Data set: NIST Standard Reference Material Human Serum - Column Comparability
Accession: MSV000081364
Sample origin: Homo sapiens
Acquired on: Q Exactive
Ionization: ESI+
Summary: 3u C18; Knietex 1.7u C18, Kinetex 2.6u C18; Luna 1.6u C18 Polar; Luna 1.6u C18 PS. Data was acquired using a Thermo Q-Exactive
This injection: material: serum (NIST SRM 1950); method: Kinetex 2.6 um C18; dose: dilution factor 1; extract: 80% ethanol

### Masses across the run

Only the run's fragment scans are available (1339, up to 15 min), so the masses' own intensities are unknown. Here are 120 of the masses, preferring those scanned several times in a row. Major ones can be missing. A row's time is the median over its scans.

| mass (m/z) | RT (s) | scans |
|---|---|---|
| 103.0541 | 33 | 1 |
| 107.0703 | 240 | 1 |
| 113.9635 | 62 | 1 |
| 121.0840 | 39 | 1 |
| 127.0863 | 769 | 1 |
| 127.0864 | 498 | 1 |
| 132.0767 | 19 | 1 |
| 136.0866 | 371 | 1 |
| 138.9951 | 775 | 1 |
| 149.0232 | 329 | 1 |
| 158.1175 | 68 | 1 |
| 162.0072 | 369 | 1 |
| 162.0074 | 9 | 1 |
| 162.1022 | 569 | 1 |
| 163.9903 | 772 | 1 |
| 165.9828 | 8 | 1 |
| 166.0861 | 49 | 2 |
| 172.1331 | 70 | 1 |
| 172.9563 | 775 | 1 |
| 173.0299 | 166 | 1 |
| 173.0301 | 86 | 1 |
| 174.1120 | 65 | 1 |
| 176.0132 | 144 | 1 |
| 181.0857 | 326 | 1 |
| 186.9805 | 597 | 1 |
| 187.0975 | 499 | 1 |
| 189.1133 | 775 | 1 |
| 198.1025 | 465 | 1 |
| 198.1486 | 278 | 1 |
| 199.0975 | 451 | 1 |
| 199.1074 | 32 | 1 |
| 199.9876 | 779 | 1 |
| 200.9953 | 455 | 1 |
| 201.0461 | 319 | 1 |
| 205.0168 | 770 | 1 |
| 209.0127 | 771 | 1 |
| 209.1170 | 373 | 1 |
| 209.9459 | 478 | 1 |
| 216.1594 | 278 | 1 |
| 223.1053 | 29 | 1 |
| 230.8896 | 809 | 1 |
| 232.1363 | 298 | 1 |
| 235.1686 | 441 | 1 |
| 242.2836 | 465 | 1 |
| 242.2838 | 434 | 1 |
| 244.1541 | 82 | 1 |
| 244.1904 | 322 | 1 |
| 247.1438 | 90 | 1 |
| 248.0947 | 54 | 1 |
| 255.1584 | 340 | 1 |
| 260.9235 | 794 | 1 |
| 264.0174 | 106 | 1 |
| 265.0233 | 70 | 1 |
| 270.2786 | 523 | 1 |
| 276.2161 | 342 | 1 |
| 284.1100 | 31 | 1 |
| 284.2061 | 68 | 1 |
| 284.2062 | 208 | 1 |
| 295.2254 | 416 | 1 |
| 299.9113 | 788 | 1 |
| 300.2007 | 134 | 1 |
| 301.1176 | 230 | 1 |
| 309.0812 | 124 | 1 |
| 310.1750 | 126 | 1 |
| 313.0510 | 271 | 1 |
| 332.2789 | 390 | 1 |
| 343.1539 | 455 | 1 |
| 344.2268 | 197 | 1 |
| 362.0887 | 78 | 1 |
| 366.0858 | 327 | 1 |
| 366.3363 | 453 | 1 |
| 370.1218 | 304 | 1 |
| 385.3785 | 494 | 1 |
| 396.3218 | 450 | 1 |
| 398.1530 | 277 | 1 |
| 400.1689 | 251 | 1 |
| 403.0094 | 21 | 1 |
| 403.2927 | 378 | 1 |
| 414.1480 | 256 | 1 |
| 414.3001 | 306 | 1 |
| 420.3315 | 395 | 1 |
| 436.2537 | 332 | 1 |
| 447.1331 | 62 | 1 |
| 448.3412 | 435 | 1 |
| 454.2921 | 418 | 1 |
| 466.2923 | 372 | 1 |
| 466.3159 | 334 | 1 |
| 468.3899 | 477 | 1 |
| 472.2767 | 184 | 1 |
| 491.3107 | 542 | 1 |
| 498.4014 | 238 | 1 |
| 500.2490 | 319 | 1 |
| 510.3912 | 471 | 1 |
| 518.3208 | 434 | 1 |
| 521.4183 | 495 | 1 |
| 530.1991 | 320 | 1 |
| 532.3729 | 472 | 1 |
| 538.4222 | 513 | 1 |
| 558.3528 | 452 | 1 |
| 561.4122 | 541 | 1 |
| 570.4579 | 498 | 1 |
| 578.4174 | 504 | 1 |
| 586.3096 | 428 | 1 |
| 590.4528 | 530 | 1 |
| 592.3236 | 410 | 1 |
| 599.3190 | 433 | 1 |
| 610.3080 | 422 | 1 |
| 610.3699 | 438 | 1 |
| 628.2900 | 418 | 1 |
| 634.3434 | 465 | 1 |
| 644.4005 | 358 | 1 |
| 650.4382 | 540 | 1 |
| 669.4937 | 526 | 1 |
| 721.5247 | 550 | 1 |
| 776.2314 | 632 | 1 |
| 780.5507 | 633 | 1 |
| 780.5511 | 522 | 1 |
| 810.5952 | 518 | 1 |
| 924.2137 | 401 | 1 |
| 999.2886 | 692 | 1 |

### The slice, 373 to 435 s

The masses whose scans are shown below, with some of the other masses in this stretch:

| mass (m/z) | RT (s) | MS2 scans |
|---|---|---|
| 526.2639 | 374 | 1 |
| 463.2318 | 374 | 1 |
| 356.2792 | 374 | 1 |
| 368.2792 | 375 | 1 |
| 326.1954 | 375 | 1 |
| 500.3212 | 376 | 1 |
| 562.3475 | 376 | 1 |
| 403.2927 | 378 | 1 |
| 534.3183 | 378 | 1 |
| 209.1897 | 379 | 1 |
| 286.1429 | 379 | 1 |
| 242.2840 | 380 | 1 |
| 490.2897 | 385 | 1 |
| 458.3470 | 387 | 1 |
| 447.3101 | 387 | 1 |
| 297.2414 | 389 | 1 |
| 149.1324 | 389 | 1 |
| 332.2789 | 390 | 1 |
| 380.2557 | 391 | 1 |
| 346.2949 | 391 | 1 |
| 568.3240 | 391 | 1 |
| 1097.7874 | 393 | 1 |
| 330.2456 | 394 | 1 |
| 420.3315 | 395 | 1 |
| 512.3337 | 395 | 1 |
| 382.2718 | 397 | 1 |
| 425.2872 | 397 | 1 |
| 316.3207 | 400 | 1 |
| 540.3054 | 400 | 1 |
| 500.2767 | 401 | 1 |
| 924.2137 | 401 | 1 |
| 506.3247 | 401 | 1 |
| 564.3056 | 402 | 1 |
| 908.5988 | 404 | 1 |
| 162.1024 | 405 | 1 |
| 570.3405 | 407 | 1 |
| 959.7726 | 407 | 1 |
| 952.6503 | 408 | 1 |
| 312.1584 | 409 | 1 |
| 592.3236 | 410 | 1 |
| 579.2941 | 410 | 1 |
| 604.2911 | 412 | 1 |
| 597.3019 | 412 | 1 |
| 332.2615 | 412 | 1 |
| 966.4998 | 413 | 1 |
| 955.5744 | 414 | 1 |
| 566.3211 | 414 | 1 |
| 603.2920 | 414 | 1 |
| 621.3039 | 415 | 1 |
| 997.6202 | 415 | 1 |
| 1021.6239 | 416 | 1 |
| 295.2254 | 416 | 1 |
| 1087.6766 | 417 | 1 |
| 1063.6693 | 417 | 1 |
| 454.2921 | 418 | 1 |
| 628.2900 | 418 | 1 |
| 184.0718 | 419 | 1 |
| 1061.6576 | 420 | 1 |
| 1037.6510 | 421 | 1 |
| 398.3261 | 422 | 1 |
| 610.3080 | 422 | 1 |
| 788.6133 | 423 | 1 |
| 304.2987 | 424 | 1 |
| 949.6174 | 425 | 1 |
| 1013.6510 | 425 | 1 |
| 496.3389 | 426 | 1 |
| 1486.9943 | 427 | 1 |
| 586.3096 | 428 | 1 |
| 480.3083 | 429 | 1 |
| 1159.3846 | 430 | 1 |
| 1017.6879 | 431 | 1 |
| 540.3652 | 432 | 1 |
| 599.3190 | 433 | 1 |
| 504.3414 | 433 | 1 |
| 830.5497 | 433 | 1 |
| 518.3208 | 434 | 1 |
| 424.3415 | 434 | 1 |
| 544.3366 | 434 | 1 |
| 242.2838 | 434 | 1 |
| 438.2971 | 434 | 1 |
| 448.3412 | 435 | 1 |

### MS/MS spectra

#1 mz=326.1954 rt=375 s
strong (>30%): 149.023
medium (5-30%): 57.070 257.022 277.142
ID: C17H28NO5+; most likely C17H24O5 as [M+NH4]+. No structure assigned. Estimated probability 0.83. Class: Benzene and substituted derivatives.
Assigned peaks: 277.142: C16H21O4+; 149.023: C8H5O3+; 57.070: C4H9+

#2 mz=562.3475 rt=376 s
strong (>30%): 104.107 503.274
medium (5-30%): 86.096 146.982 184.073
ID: Tentatively the lipid LPC 18:0;O (C26H54NO8P, [M+Na]+). Estimated probability 0.89.
Assigned peaks: 503.274: C23H45NaO8P+; 146.982: C2H5NaO4P+; 104.107: C5H14NO+; 86.096: C5H12N+

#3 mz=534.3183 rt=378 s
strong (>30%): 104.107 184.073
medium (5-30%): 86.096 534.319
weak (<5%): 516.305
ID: Probably PC 18:2, C26H48NO8P, as [M+H]+. Estimated probability 0.88.
Assigned peaks: 534.319: precursor; 184.073: C5H15NO4P+; 104.107: C5H14NO+; 86.096: C5H12N+

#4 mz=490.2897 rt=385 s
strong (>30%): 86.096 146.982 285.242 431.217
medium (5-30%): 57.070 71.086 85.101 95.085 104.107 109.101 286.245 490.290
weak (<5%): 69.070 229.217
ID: Tentatively the lipid LPC 14:0 (C22H46NO7P, [M+Na]+). Estimated probability 0.67.
Assigned peaks: 490.290: precursor; 431.217: C19H37NaO7P+; 285.242: C17H33O3+; 229.217: C14H29O2+; 146.982: C2H5NaO4P+; 109.101: C8H13+; 104.107: C5H14NO+; 95.085: C7H11+; 86.096: C5H12N+; 85.101: C6H13+; 71.086: C5H11+; 69.070: C5H9+; 57.070: C4H9+

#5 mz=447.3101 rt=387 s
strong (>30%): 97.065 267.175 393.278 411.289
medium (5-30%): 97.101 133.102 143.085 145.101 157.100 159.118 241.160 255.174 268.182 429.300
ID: C27H43O5+; most likely C27H42O5 as [M+H]+. No structure assigned. Estimated probability 0.79. Class: Steroids and steroid derivatives.
Assigned peaks: 429.300: C27H41O4+; 411.289: C27H39O3+; 393.278: C27H37O2+; 268.182: C19H24O+•; 255.174: C18H23O+; 157.100: C12H13+; 145.101: C11H13+; 143.085: C11H11+; 133.102: C10H13+; 97.101: C7H13+; 97.065: C6H9O+
Chance of each structure for C27H42O5 [M+H]+: 7alpha,12alpha-dihydroxy-3-oxocholest-4-en-27-oic acid, CC(CCCC(C)C1CCC2C3C(O)CC4=CC(=O)CCC4(C)C3CC(O)C12C)C(=O)O, p=0.35; CC(CCC(O)C(C)C(=O)O)C1CCC2C3C(O)CC4=CC(=O)CCC4(C)C3CCC12C, p=0.07; other, p=0.58

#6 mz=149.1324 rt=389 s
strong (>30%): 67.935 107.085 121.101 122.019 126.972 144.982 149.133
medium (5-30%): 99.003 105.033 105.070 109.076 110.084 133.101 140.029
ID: Tentative composition C11H17+. Possibly formed in the source.

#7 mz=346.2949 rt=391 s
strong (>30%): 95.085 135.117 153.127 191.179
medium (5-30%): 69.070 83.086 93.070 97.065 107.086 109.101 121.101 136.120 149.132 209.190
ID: C19H40NO4+; most likely C19H36O4 as [M+NH4]+. No structure assigned. Estimated probability 0.73.
Assigned peaks: 153.127: C10H17O+; 149.132: C11H17+; 135.117: C10H15+; 121.101: C9H13+; 109.101: C8H13+; 107.086: C8H11+; 97.065: C6H9O+; 95.085: C7H11+; 93.070: C7H9+; 83.086: C6H11+; 69.070: C5H9+

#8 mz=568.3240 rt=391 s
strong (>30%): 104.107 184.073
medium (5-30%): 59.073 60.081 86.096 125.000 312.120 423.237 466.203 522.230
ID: Tentatively the lipid PC 18:1;O2 (C26H50NO10P, [M+H]+). Estimated probability 0.65.
Assigned peaks: 423.237: C23H35O7+; 312.120: C11H23NO7P+; 184.073: C5H15NO4P+; 125.000: C2H6O4P+; 104.107: C5H14NO+; 86.096: C5H12N+; 60.081: C3H10N+

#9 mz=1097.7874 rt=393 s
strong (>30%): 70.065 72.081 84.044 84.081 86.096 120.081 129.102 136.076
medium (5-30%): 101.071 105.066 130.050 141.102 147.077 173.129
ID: Low-mass fragments fit 147.077 C5H11N2O3+, 141.102 C7H13N2O+, 136.076 C8H10NO+, 130.050 C5H8NO3+, 129.102 C6H13N2O+, 120.081 C8H10N+, 105.066 C3H9N2O2+, 101.071 C4H9N2O+, 86.096 C5H12N+, 84.081 C5H10N+, 84.044 C4H6NO+, 72.081 C4H10N+, 70.065 C4H8N+.

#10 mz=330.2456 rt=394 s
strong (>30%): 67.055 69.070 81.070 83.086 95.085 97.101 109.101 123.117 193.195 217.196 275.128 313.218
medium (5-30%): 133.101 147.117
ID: Low-mass fragments fit 123.117 C9H15+, 109.101 C8H13+, 97.101 C7H13+, 95.085 C7H11+, 83.086 C6H11+, 81.070 C6H9+, 69.070 C5H9+, 67.055 C5H7+.

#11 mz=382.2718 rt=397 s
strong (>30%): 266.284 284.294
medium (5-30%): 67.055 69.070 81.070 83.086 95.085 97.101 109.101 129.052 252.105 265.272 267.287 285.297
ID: Lipid SPBP 18:0;O2 (C18H40NO5P, [M+H]+); chains and positions are not fixed. Estimated probability 0.90.
Assigned peaks: 284.294: C18H38NO+; 109.101: C8H13+; 97.101: C7H13+; 95.085: C7H11+; 83.086: C6H11+; 81.070: C6H9+; 69.070: C5H9+; 67.055: C5H7+

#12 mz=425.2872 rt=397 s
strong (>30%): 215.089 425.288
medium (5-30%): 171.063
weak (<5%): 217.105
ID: C22H42NaO6+; most likely C22H42O6 as [M+Na]+. No structure assigned. Estimated probability 0.75.
Assigned peaks: 425.288: precursor; 217.105: C8H18NaO5+; 215.089: C8H16NaO5+; 171.063: C6H12NaO4+

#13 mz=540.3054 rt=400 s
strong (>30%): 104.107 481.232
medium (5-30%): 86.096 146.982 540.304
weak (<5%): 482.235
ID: C26H48NNaO7P+; most likely C26H48NO7P as [M+Na]+. No structure assigned. Estimated probability 0.99. Class: Glycerophospholipids.
Assigned peaks: 540.304: precursor; 481.232: C23H39NaO7P+; 146.982: C2H5NaO4P+; 104.107: C5H14NO+; 86.096: C5H12N+

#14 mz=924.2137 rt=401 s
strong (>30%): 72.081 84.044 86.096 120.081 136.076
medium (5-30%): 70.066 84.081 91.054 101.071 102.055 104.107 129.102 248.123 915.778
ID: Low-mass fragments fit 136.076 C8H10NO+, 129.102 C6H13N2O+, 120.081 C8H10N+, 104.107 C5H14NO+, 102.055 C4H8NO2+, 101.071 C4H9N2O+, 91.054 C7H7+, 86.096 C5H12N+, 84.081 C5H10N+, 84.044 C4H6NO+, 72.081 C4H10N+, 70.066 C4H8N+.

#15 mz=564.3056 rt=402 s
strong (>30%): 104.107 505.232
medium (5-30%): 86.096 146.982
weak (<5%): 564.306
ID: Tentatively the lipid LPC 20:5 (C28H48NO7P, [M+Na]+). Estimated probability 0.51.
Assigned peaks: 564.306: precursor; 505.232: C25H39NaO7P+; 146.982: C2H5NaO4P+; 104.107: C5H14NO+; 86.096: C5H12N+

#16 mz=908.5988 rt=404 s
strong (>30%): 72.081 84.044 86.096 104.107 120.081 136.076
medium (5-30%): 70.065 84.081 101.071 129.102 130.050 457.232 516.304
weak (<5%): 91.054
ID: Low-mass fragments fit 136.076 C8H10NO+, 130.050 C5H8NO3+, 129.102 C6H13N2O+, 120.081 C8H10N+, 104.107 C5H14NO+, 101.071 C4H9N2O+, 86.096 C5H12N+, 84.081 C5H10N+, 84.044 C4H6NO+, 72.081 C4H10N+, 70.065 C4H8N+.

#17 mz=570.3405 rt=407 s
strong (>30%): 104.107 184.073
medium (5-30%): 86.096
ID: Tentatively the lipid LPC 18:1;O3 (C26H52NO10P, [M+H]+). Estimated probability 0.94.
Assigned peaks: 184.073: C5H15NO4P+; 104.107: C5H14NO+; 86.096: C5H12N+

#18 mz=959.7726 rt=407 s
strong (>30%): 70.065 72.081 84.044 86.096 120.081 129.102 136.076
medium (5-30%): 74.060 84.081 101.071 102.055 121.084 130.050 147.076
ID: Low-mass fragments fit 147.076 C5H11N2O3+, 136.076 C8H10NO+, 130.050 C5H8NO3+, 129.102 C6H13N2O+, 120.081 C8H10N+, 102.055 C4H8NO2+, 101.071 C4H9N2O+, 86.096 C5H12N+, 84.081 C5H10N+, 84.044 C4H6NO+, 74.060 C3H8NO+, 72.081 C4H10N+, 70.065 C4H8N+.

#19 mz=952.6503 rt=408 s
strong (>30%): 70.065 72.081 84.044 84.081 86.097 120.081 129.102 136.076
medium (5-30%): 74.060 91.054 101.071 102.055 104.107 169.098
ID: Low-mass fragments fit 169.098 C8H13N2O2+, 136.076 C8H10NO+, 129.102 C6H13N2O+, 120.081 C8H10N+, 104.107 C5H14NO+, 102.055 C4H8NO2+, 101.071 C4H9N2O+, 91.054 C7H7+, 86.097 C5H12N+, 84.081 C5H10N+, 84.044 C4H6NO+, 74.060 C3H8NO+, 72.081 C4H10N+, 70.065 C4H8N+.

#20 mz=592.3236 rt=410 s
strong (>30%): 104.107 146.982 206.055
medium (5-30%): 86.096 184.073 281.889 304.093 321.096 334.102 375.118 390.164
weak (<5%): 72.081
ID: Appears at about the same time as scan 17, and together they fit one molecule, C26H52NO10P, as [M+H]+ there and [M+Na]+ here. Tentatively the lipid LPC 18:1;O3 (C26H52NO10P, [M+Na]+). This ion alone may not settle the call. Estimated probability 0.72.
Assigned peaks: 390.164: C15H30NNaO7P+; 375.118: C14H25NaO8P+; 334.102: C11H22NNaO7P+; 304.093: C10H20NNaO6P+; 206.055: C5H14NNaO4P+; 146.982: C2H5NaO4P+; 104.107: C5H14NO+; 86.096: C5H12N+; 72.081: C4H10N+

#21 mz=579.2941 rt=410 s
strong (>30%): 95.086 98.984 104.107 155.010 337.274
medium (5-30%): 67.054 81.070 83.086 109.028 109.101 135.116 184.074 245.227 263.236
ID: Tentatively the lipid LPI 18:2 (C27H49O12P, [M+H-H2O]+). Estimated probability 0.56.
Assigned peaks: 337.274: C21H37O3+; 263.236: C18H31O+; 245.227: C18H29+; 155.010: C3H8O5P+; 135.116: C10H15+; 109.101: C8H13+; 109.028: C6H5O2+; 98.984: H4O4P+; 95.086: C7H11+; 83.086: C6H11+; 81.070: C6H9+; 67.054: C5H7+

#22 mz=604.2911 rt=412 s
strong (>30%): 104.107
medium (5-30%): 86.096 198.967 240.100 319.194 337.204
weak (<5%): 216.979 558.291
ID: Low-mass fragments fit 104.107 C5H14NO+, 86.096 C5H12N+.

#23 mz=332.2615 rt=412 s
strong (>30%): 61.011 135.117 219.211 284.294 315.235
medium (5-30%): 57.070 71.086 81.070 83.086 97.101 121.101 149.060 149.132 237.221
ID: Mass differences fit NH3 to 315.235. Formula candidates: C18H38NO2S+, score 0.64. If right, neutral C18H37NO2S, [M+H]+. Assuming C18H38NO2S+: assigned product ions: 315.235 C18H35O2S+, 284.294 C18H38NO+, 237.221 C16H29O+, 219.211 C16H27+, 149.132 C11H17+, 135.117 C10H15+, 121.101 C9H13+, 97.101 C7H13+, 83.086 C6H11+, 81.070 C6H9+, 71.086 C5H11+, 61.011 C2H5S+, 57.070 C4H9+.

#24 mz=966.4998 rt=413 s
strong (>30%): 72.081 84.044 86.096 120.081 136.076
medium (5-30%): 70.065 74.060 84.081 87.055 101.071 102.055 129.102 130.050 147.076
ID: Low-mass fragments fit 147.076 C5H11N2O3+, 136.076 C8H10NO+, 130.050 C5H8NO3+, 129.102 C6H13N2O+, 120.081 C8H10N+, 102.055 C4H8NO2+, 101.071 C4H9N2O+, 87.055 C3H7N2O+, 86.096 C5H12N+, 84.081 C5H10N+, 84.044 C4H6NO+, 74.060 C3H8NO+, 72.081 C4H10N+, 70.065 C4H8N+.

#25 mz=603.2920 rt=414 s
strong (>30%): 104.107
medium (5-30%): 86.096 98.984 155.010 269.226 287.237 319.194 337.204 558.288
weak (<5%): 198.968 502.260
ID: Tentative composition C29H48O11P+. Much of the strong signal is not assigned to this ion.

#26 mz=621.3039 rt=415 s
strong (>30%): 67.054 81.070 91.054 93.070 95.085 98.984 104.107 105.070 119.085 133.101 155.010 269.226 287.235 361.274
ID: Low-mass fragments fit 133.101 C10H13+, 119.085 C9H11+, 105.070 C8H9+, 104.107 C5H14NO+, 95.085 C7H11+, 93.070 C7H9+, 91.054 C7H7+, 81.070 C6H9+, 67.054 C5H7+.

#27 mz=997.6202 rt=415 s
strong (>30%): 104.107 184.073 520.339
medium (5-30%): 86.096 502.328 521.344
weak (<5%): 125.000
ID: Low-mass fragments fit 104.107 C5H14NO+, 86.096 C5H12N+.

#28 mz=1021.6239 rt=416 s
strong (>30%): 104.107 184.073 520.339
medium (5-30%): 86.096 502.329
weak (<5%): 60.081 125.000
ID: Low-mass fragments fit 104.107 C5H14NO+, 86.096 C5H12N+.

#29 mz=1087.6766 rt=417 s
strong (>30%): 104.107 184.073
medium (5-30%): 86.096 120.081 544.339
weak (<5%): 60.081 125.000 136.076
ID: Tentative composition C56H101N2O14P2+. Estimated probability 0.59.
Assigned peaks: 184.073: C5H15NO4P+; 136.076: C8H10NO+; 125.000: C2H6O4P+; 120.081: C8H10N+; 104.107: C5H14NO+; 86.096: C5H12N+; 60.081: C3H10N+

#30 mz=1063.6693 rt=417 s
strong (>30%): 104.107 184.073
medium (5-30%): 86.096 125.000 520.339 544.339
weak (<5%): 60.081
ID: Low-mass fragments fit 104.107 C5H14NO+, 86.096 C5H12N+.

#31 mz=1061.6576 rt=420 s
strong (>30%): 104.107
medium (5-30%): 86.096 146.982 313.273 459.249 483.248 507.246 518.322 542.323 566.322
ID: Tentative composition C52H100N2NaO14P2+. Estimated probability 0.58.
Assigned peaks: 313.273: C19H37O3+; 146.982: C2H5NaO4P+; 104.107: C5H14NO+; 86.096: C5H12N+

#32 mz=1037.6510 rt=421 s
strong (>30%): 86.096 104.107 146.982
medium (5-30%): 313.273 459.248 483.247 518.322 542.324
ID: Tentatively the lipid LPC 17:1 (C25H50NO7P, [2M+Na]+). This ion alone may not settle the call. Estimated probability 0.62.
Assigned peaks: 146.982: C2H5NaO4P+; 104.107: C5H14NO+; 86.096: C5H12N+

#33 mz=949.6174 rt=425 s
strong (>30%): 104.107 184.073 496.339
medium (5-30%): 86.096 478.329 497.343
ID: Low-mass fragments fit 104.107 C5H14NO+, 86.096 C5H12N+.

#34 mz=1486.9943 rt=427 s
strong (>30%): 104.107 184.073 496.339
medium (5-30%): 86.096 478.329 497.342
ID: Low-mass fragments fit 104.107 C5H14NO+, 86.096 C5H12N+.

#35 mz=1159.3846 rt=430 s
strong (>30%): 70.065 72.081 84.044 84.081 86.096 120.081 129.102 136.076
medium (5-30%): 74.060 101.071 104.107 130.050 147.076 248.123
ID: Low-mass fragments fit 147.076 C5H11N2O3+, 136.076 C8H10NO+, 130.050 C5H8NO3+, 129.102 C6H13N2O+, 120.081 C8H10N+, 104.107 C5H14NO+, 101.071 C4H9N2O+, 86.096 C5H12N+, 84.081 C5H10N+, 84.044 C4H6NO+, 74.060 C3H8NO+, 72.081 C4H10N+, 70.065 C4H8N+.

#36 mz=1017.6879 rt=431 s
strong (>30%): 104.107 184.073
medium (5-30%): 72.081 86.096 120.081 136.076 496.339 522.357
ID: Low-mass fragments fit 136.076 C8H10NO+, 120.081 C8H10N+, 104.107 C5H14NO+, 86.096 C5H12N+, 72.081 C4H10N+.

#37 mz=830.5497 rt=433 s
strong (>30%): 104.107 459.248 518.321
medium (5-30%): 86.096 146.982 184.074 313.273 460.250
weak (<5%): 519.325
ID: [M+Na]+ of C42H82NO11P; a weak lead is CCCCCCCCCCCCCCCC(=O)OCC(COP(=O)([O-])OCC[N+](C)(C)C)OC(=O)CCCCCCCC1OOC(CCCCCCCC)O1 or something close to it. Estimated probability 0.51.
Assigned peaks: 518.321: C24H50NNaO7P+; 459.248: C21H41NaO7P+; 313.273: C19H37O3+; 146.982: C2H5NaO4P+; 104.107: C5H14NO+; 86.096: C5H12N+
Chance of each structure for C42H82NO11P [M+Na]+: CCCCCCCCCCCCCCCC(=O)OCC(COP(=O)([O-])OCC[N+](C)(C)C)OC(=O)CCCCCCCC1OOC(CCCCCCCC)O1, p=0.38; other, p=0.62

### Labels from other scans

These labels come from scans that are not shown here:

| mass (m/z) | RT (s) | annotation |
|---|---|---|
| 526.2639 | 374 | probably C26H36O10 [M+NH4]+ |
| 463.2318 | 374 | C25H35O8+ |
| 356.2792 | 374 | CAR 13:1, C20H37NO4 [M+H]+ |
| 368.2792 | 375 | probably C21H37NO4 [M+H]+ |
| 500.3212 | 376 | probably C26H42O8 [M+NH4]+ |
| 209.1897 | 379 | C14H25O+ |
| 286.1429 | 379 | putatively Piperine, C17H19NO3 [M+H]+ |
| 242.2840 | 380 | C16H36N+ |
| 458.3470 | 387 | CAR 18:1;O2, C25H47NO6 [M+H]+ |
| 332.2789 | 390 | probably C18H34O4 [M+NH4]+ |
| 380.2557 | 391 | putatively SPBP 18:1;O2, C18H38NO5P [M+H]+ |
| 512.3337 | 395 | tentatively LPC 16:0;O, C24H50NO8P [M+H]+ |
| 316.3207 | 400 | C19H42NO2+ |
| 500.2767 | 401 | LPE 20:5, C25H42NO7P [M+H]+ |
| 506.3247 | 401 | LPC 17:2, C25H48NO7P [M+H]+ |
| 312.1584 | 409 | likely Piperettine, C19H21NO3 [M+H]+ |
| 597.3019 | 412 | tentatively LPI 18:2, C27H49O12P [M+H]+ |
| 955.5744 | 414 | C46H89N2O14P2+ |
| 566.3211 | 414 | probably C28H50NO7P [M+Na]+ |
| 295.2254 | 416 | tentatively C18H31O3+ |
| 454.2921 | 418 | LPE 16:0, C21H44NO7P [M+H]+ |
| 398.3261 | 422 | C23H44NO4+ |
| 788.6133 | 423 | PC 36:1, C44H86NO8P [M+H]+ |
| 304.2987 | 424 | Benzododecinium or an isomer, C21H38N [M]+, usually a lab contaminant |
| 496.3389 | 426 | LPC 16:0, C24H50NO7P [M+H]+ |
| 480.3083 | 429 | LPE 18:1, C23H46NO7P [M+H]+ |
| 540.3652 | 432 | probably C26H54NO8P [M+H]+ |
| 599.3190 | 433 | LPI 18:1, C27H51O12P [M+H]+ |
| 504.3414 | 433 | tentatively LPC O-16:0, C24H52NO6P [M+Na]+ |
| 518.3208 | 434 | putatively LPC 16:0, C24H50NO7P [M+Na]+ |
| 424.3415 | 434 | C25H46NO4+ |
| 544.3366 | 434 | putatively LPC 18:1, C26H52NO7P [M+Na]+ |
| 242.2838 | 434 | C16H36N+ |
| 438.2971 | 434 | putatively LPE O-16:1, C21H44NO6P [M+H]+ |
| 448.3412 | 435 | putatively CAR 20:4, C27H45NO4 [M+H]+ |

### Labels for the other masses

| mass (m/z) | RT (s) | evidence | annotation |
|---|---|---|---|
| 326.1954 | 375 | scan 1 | probably C17H24O5 [M+NH4]+ |
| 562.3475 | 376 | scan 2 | tentatively LPC 18:0;O, C26H54NO8P [M+Na]+ |
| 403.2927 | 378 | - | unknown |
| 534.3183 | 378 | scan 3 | likely PC 18:2, C26H48NO8P [M+H]+ |
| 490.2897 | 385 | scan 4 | tentatively LPC 14:0, C22H46NO7P [M+Na]+ |
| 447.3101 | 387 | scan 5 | probably C27H42O5 [M+H]+ |
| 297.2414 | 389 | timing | probably [M+H-H2O]+ of the molecule that gives 332.2789 (C18H34O4) |
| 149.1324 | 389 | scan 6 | tentatively C11H17+ |
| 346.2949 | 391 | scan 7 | probably C19H36O4 [M+NH4]+ |
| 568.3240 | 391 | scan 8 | tentatively PC 18:1;O2, C26H50NO10P [M+H]+ |
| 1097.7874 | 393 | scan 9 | unknown |
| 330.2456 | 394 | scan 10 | unknown |
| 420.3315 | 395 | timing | probably [M+NH4]+ of the molecule that gives 425.2872 (C22H42O6) |
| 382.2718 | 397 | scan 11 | SPBP 18:0;O2, C18H40NO5P [M+H]+ |
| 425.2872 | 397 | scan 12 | probably C22H42O6 [M+Na]+ |
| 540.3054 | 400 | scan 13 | probably C26H48NO7P [M+Na]+ |
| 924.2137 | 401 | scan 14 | unknown |
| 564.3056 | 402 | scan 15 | tentatively LPC 20:5, C28H48NO7P [M+Na]+ |
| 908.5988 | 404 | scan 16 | unknown |
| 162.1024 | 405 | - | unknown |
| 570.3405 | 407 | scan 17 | tentatively LPC 18:1;O3, C26H52NO10P [M+H]+ |
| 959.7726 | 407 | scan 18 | unknown |
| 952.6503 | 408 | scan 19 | unknown |
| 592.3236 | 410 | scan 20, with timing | probably [M+Na]+ of the molecule that gives 570.3405 (tentatively LPC 18:1;O3) |
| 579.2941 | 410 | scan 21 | tentatively LPI 18:2, C27H49O12P [M+H-H2O]+ |
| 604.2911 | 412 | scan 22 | unknown |
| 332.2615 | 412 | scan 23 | unknown |
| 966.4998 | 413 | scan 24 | unknown |
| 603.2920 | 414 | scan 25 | tentatively C29H48O11P+ (the spectrum may be mixed) |
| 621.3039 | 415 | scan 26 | unknown |
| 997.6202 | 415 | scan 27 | unknown |
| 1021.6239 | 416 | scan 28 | unknown |
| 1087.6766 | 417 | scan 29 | tentatively C56H101N2O14P2+ |
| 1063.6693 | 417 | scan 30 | unknown |
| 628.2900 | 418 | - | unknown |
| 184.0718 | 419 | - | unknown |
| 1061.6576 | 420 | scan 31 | tentatively C52H100N2NaO14P2+ |
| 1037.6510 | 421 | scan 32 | tentatively LPC 17:1, C25H50NO7P [2M+Na]+, often an added standard |
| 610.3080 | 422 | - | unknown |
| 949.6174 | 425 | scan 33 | unknown |
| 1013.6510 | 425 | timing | probably [2M+Na]+ of the molecule that gives 496.3389 (LPC 16:0) |
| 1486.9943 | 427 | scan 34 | unknown |
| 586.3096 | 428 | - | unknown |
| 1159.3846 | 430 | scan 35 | unknown |
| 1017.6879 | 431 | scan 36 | unknown |
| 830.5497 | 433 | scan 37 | tentatively CCCCCCCCCCCCCCCC(=O)OCC(COP(=O)([O-])OCC[N+](C)(C)C)OC(=O)CCCCCCCC1OOC(CCCCCCCC)O1 or an isomer, C42H82NO11P [M+Na]+ |

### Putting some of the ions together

- At 390 s, 2 masses probably come from one molecule, C18H34O4: 332.2789 [M+NH4]+ and 297.2414 [M+H-H2O]+.
- At 397 s, 2 masses probably come from one molecule, C22H42O6: 425.2872 [M+Na]+ and 420.3315 [M+NH4]+.
- At 407 s, 2 masses probably come from one molecule, tentatively LPC 18:1;O3 (C26H52NO10P): 570.3405 [M+H]+ and 592.3236 [M+Na]+.
- At 426 s, 2 masses probably come from one molecule, LPC 16:0 (C24H50NO7P): 496.3389 [M+H]+ and 1013.6510 [2M+Na]+.